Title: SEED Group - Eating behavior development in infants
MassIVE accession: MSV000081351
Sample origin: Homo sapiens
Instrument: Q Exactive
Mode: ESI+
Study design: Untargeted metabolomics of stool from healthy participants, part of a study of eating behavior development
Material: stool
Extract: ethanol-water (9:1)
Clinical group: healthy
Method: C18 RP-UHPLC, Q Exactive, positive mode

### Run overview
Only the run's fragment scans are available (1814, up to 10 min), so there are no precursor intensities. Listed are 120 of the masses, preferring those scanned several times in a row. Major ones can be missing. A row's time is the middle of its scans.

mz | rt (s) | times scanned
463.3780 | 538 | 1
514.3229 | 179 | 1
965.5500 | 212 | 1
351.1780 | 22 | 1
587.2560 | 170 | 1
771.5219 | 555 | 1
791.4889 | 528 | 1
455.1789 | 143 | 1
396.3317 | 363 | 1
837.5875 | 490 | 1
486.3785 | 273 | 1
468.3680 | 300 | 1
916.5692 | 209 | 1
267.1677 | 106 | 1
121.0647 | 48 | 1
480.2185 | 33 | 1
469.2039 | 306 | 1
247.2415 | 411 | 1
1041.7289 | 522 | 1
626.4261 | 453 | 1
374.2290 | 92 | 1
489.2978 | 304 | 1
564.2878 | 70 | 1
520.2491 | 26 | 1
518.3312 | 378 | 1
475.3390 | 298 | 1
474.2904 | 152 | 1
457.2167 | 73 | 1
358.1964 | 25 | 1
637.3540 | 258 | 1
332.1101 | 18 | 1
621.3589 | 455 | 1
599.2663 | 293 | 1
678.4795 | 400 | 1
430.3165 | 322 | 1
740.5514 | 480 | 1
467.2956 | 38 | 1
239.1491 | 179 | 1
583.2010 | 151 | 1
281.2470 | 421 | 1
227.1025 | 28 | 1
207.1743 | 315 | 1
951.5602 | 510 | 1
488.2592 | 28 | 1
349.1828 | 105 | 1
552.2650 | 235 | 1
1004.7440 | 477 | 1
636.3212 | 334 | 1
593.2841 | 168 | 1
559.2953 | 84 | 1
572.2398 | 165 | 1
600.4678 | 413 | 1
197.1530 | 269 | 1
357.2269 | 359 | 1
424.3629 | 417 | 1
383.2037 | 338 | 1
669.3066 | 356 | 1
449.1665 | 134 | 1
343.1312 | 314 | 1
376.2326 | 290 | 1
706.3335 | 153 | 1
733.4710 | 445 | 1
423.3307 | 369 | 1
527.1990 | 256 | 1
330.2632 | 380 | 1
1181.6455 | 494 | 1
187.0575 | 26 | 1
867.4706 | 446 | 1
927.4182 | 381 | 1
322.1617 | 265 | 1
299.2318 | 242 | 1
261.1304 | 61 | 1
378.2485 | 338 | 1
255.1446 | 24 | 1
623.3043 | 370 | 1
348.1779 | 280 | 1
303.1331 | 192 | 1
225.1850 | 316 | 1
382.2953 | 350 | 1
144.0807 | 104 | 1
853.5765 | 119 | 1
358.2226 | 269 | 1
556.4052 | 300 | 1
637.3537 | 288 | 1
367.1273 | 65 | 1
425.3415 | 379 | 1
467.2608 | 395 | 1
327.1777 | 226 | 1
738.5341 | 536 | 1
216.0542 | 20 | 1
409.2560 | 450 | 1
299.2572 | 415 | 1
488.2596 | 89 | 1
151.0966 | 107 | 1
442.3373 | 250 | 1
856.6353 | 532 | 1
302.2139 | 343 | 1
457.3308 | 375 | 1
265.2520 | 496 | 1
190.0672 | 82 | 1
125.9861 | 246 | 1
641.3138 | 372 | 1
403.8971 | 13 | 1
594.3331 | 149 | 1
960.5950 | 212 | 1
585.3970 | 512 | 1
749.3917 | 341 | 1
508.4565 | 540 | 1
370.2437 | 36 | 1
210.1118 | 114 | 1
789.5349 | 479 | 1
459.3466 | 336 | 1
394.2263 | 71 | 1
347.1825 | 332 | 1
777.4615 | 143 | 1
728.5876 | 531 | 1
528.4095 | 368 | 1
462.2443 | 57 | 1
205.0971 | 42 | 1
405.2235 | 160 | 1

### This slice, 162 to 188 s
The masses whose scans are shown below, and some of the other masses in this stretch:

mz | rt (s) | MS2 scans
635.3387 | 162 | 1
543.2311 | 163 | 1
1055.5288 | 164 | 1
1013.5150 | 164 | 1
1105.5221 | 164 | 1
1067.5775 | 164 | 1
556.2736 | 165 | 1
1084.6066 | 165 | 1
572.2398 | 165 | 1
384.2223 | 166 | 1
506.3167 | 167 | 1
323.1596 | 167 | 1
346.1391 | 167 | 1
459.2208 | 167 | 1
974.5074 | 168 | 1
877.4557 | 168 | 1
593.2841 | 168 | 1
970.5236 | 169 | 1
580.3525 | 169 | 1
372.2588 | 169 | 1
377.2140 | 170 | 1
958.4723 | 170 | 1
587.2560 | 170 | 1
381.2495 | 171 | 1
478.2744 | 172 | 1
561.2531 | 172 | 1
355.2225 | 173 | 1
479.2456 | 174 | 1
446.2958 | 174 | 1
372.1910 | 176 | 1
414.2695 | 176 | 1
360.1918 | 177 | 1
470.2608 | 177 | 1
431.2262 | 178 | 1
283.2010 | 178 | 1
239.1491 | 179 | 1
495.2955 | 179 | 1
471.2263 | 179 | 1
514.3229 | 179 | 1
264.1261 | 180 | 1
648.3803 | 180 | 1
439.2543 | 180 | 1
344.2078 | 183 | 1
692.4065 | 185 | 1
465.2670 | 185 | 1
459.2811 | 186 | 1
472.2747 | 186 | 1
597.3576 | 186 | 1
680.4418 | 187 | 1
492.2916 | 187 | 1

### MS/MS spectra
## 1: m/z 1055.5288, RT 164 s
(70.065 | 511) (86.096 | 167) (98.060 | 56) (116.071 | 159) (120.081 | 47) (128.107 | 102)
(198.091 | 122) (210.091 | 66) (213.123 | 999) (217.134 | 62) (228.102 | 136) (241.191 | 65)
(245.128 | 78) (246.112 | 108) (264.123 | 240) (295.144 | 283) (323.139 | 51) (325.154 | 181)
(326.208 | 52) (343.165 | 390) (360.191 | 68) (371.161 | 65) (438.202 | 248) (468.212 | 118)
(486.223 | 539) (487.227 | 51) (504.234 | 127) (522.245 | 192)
By mass alone: 128.107 C7H14NO+, 116.071 C5H10NO2+, 98.060 C5H8NO+, 86.096 C5H12N+, 70.065 C4H8N+.

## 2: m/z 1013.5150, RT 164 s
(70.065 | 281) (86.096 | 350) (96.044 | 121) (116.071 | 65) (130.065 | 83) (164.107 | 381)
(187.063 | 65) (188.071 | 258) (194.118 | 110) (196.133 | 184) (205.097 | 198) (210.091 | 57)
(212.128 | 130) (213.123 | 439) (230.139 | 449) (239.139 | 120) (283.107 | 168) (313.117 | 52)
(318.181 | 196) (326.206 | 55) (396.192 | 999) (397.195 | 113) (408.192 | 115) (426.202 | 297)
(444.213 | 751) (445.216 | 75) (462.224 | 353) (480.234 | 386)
By mass alone: 164.107 C10H14NO+, 130.065 C9H8N+, 116.071 C5H10NO2+, 96.044 C5H6NO+, 86.096 C5H12N+, 70.065 C4H8N+.

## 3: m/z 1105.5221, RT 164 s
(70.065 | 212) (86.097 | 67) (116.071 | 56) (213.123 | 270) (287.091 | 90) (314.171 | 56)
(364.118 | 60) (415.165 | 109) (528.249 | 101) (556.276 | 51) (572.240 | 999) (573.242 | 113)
By mass alone: 116.071 C5H10NO2+, 86.097 C5H12N+, 70.065 C4H8N+.

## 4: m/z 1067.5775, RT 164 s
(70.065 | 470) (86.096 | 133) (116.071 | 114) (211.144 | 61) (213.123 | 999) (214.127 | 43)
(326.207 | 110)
Ion formula C52H79N10O14+; adduct and structure open.
Peak assignments: 213.123: C10H17N2O3+ | 211.144: C11H19N2O2+ | 116.071: C5H10NO2+ | 86.096: C5H12N+ | 70.065: C4H8N+

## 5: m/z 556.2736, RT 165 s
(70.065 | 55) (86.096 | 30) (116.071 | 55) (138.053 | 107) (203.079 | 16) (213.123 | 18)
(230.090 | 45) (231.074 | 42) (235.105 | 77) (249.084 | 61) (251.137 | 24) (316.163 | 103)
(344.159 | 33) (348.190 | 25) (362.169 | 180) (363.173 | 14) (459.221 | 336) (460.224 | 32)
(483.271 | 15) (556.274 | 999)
C26H39N5NaO7+; most likely C26H39N5O7 as [M+Na]+. No structure assigned. Likely class: Polypeptides.
Peak assignments: 556.274: C26H39N5NaO7+ precursor | 459.221: C21H32N4NaO6+ (C5H7NO lost) | 348.190: C16H27N3NaO4+ | 251.137: C11H20N2NaO3+ | 249.084: C10H14N2NaO4+ | 235.105: C10H16N2NaO3+ | 231.074: C10H12N2NaO3+ | 230.090: C10H13N3NaO2+ | 213.123: C10H17N2O3+ | 203.079: C9H12N2NaO2+ | 138.053: C5H9NNaO2+ | 116.071: C5H10NO2+ | 86.096: C5H12N+ | 70.065: C4H8N+
Structure candidates for C26H39N5O7 [M+Na]+, most likely first: CCC(C)C(NC(=O)C1CCCN1C(=O)C1CCC(=O)N1)C(=O)N1CCCC1C(=O)N1CCCC1C(=O)O (in silico) (0.09) | CC(C)CC(NC(=O)C1CCCN1C(=O)C1CCC(=O)N1)C(=O)N1CCCC1C(=O)N1CCCC1C(=O)O (in silico) (0.04) | not listed (0.87)

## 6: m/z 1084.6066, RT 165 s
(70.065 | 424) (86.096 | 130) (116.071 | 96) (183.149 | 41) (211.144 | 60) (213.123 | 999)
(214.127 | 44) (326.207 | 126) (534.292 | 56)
C52H82N11O14+; most likely C26H39N5O7 as [2M+NH4]+. No structure assigned. This ion alone may not settle the call.
Peak assignments: 326.207: C16H28N3O4+ | 213.123: C10H17N2O3+ | 211.144: C11H19N2O2+ | 183.149: C10H19N2O+ | 116.071: C5H10NO2+ | 86.096: C5H12N+ | 70.065: C4H8N+

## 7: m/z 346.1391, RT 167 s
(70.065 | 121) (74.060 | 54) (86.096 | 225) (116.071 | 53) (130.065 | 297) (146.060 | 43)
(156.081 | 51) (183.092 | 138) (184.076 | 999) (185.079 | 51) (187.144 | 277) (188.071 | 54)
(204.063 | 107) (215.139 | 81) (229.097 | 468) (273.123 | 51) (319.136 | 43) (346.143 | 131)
Ranked ion formulas (unconfirmed): C17H20N3O5+, score 0.84. If right, neutral C17H19N3O5, [M+H]+. Under C17H20N3O5+: peaks explained: 273.123 C15H17N2O3+, 229.097 C13H13N2O2+, 188.071 C11H10NO2+, 184.076 C12H10NO+, 183.092 C12H11N2+, 156.081 C11H10N+, 146.060 C9H8NO+, 130.065 C9H8N+, 116.071 C5H10NO2+, 86.096 C5H12N+, 74.060 C3H8NO+, 70.065 C4H8N+.

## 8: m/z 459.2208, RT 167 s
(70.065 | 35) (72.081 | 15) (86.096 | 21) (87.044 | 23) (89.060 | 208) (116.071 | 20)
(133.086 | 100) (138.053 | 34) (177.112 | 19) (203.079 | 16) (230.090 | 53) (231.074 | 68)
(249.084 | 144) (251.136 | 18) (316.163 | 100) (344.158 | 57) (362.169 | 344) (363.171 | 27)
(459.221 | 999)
By mass alone: 116.071 C5H10NO2+, 89.060 C4H9O2+, 87.044 C4H7O2+, 86.096 C5H12N+, 70.065 C4H8N+.

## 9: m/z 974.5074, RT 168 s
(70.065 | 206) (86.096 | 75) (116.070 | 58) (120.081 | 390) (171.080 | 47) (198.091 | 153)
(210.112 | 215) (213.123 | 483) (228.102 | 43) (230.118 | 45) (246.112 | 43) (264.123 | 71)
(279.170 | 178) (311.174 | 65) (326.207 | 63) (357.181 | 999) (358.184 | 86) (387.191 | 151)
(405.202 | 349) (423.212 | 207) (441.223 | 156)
By mass alone: 120.081 C8H10N+, 116.070 C5H10NO2+, 86.096 C5H12N+, 70.065 C4H8N+.

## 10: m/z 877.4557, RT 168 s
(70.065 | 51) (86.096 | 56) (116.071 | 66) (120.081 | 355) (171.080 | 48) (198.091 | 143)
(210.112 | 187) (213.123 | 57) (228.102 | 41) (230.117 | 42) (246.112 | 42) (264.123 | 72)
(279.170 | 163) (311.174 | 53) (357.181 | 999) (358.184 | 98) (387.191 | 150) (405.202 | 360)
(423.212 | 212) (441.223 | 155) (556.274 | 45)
By mass alone: 120.081 C8H10N+, 116.071 C5H10NO2+, 86.096 C5H12N+, 70.065 C4H8N+.

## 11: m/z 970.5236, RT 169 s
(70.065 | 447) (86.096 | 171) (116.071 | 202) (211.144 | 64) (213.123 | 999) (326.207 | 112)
By mass alone: 116.071 C5H10NO2+, 86.096 C5H12N+, 70.065 C4H8N+.

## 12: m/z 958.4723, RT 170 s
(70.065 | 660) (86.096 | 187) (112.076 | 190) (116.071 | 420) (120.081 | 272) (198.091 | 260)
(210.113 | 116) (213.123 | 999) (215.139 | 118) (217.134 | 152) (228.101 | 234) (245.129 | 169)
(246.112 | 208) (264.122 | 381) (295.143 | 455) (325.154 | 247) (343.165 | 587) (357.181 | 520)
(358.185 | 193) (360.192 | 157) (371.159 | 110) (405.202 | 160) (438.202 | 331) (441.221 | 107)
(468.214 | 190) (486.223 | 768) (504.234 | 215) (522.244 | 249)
By mass alone: 120.081 C8H10N+, 116.071 C5H10NO2+, 112.076 C6H10NO+, 86.096 C5H12N+, 70.065 C4H8N+.

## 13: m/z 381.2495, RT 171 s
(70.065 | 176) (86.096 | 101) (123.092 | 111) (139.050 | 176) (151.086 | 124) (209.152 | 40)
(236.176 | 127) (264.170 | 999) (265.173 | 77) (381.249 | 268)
Ranked ion formulas (unconfirmed): C19H33N4O4+, score 0.46. By mass alone: 139.050 C6H7N2O2+, 123.092 C7H11N2+, 86.096 C5H12N+, 70.065 C4H8N+.

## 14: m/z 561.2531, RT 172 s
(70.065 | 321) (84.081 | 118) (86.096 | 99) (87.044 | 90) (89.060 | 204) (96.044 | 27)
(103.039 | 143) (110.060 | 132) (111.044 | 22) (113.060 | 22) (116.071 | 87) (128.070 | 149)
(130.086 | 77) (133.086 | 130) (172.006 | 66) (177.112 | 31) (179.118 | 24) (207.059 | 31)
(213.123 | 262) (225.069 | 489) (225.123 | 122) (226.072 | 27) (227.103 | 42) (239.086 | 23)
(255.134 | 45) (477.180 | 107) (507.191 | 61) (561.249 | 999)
By mass alone: 130.086 C6H12NO2+, 116.071 C5H10NO2+, 110.060 C6H8NO+, 103.039 C4H7O3+, 96.044 C5H6NO+, 89.060 C4H9O2+, 87.044 C4H7O2+, 86.096 C5H12N+, 84.081 C5H10N+, 70.065 C4H8N+.

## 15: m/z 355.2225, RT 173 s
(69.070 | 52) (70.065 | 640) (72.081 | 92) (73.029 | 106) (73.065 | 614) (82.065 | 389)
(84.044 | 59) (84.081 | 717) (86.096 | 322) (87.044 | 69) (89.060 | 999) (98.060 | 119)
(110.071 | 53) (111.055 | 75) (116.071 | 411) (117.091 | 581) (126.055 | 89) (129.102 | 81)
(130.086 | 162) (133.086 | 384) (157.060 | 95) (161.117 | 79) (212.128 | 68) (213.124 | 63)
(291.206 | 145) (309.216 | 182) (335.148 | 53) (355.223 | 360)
Ion formula C18H31N2O5+; adduct and structure open.
Peak assignments: 355.223: C18H31N2O5+ precursor | 309.216: C17H29N2O3+ (CH2O2 lost) | 291.206: C17H27N2O2+ (CH2O2 + H2O lost) | 213.124: C10H17N2O3+ | 212.128: C11H18NO3+ | 161.117: C8H17O3+ | 157.060: C6H9N2O3+ | 130.086: C6H12NO2+ | 129.102: C6H13N2O+ | 126.055: C6H8NO2+ | 117.091: C6H13O2+ | 116.071: C5H10NO2+ | 111.055: C5H7N2O+ | 98.060: C5H8NO+ | 87.044: C4H7O2+ | 86.096: C5H12N+ | 84.081: C5H10N+ | 84.044: C4H6NO+ | 82.065: C5H8N+ | 73.065: C4H9O+ | 73.029: C3H5O2+ | 72.081: C4H10N+ | 70.065: C4H8N+ | 69.070: C5H9+

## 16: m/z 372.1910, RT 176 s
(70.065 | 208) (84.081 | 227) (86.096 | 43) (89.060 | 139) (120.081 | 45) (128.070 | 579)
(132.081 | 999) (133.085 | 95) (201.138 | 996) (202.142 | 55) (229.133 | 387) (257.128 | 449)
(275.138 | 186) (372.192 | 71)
C20H26N3O4+; most likely C20H25N3O4 as [M+H]+. No structure assigned. Likely class: Carboxylic acids and derivatives.
Peak assignments: 372.192: C20H26N3O4+ precursor | 275.138: C15H19N2O3+ (C5H7NO lost) | 257.128: C15H17N2O2+ | 229.133: C14H17N2O+ | 201.138: C13H17N2+ | 132.081: C9H10N+ | 128.070: C6H10NO2+ | 120.081: C8H10N+ | 86.096: C5H12N+ | 84.081: C5H10N+ | 70.065: C4H8N+

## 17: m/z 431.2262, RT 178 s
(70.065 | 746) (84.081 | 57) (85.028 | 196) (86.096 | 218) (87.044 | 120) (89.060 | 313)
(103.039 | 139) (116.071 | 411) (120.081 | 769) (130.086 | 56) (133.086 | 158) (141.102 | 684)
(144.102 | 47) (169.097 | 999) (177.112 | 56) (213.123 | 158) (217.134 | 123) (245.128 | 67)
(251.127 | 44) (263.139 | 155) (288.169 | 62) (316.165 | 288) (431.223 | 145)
C22H31N4O5+; most likely C22H30N4O5 as [M+H]+. No structure assigned. Likely class: Polypeptides.
Peak assignments: 316.165: C17H22N3O3+ | 288.169: C16H22N3O2+ | 263.139: C14H19N2O3+ | 245.128: C14H17N2O2+ | 217.134: C13H17N2O+ | 213.123: C10H17N2O3+ | 169.097: C8H13N2O2+ | 144.102: C7H14NO2+ | 141.102: C7H13N2O+ | 130.086: C6H12NO2+ | 120.081: C8H10N+ | 116.071: C5H10NO2+ | 103.039: C4H7O3+ | 87.044: C4H7O2+ | 86.096: C5H12N+ | 85.028: C4H5O2+ | 84.081: C5H10N+ | 70.065: C4H8N+
Structure candidates for C22H30N4O5 [M+H]+, most likely first: CC(N)C(=O)N1CCCC1C(=O)NC(Cc1ccccc1)C(=O)N1CCCC1C(=O)O (in silico) (0.22) | not listed (0.78)

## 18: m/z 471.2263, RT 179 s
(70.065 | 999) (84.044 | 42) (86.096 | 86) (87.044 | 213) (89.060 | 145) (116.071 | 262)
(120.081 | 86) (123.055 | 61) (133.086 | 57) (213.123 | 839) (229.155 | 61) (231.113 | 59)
Best ion formula, uncertain: C21H35N4O6S+.
Peak assignments: 231.113: C13H15N2O2+ | 229.155: C11H21N2O3+ | 213.123: C10H17N2O3+ | 123.055: C6H7N2O+ | 120.081: C8H10N+ | 116.071: C5H10NO2+ | 87.044: C4H7O2+ | 86.096: C5H12N+ | 84.044: C4H6NO+ | 70.065: C4H8N+

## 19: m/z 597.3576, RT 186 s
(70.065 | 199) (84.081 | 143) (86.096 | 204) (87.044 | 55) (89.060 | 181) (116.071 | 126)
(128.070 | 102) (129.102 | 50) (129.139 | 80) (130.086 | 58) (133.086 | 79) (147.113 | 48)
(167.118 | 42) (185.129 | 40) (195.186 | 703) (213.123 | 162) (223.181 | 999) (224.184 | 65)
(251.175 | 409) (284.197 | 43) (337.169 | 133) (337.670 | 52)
By mass alone: 129.139 C7H17N2+, 116.071 C5H10NO2+, 89.060 C4H9O2+, 87.044 C4H7O2+, 86.096 C5H12N+, 84.081 C5H10N+, 70.065 C4H8N+.

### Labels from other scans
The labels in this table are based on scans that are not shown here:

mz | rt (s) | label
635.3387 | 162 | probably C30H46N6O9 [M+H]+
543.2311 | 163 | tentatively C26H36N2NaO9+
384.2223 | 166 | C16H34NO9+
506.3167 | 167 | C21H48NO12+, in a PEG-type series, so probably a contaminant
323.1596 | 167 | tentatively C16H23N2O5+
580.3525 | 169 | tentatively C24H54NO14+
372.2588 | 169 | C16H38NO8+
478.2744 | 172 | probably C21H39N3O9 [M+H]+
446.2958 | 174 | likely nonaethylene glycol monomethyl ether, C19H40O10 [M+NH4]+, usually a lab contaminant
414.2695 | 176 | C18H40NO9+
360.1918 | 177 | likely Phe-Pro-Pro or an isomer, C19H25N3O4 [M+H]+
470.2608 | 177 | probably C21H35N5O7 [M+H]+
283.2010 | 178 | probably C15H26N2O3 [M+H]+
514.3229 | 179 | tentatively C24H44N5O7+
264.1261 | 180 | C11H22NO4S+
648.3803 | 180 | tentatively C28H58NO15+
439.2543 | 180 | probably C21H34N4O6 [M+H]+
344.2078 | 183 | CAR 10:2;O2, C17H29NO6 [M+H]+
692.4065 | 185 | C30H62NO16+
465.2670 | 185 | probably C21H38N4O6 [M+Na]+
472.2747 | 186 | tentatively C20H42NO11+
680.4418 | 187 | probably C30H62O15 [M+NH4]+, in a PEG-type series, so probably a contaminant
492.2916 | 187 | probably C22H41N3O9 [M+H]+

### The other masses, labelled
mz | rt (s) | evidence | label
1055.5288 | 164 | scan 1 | unknown
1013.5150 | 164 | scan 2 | unknown
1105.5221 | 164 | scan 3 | unknown
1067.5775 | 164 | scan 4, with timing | probably [2M+H]+ of the molecule that gives 1084.6066 (C26H39N5O7)
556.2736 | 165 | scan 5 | probably C26H39N5O7 [M+Na]+
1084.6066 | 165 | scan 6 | probably C26H39N5O7 [2M+NH4]+
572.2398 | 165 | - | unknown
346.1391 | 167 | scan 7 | unknown
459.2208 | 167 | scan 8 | unknown
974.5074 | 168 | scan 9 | unknown
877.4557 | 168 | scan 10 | unknown
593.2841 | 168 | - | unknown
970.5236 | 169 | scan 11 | unknown
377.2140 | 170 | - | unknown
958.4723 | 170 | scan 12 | unknown
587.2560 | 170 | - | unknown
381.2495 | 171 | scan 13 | unknown
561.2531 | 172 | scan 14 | unknown
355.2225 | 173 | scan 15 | C18H31N2O5+
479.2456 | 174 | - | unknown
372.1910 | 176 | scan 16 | probably C20H25N3O4 [M+H]+
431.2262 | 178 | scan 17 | probably C22H30N4O5 [M+H]+
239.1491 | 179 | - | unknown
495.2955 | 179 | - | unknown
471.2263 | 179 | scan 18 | tentatively C21H35N4O6S+
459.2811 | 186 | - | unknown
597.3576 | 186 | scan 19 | unknown

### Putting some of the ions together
- At 165 s, 2 masses probably come from one molecule, C26H39N5O7: 1084.6066 [2M+NH4]+ and 1067.5775 [2M+H]+.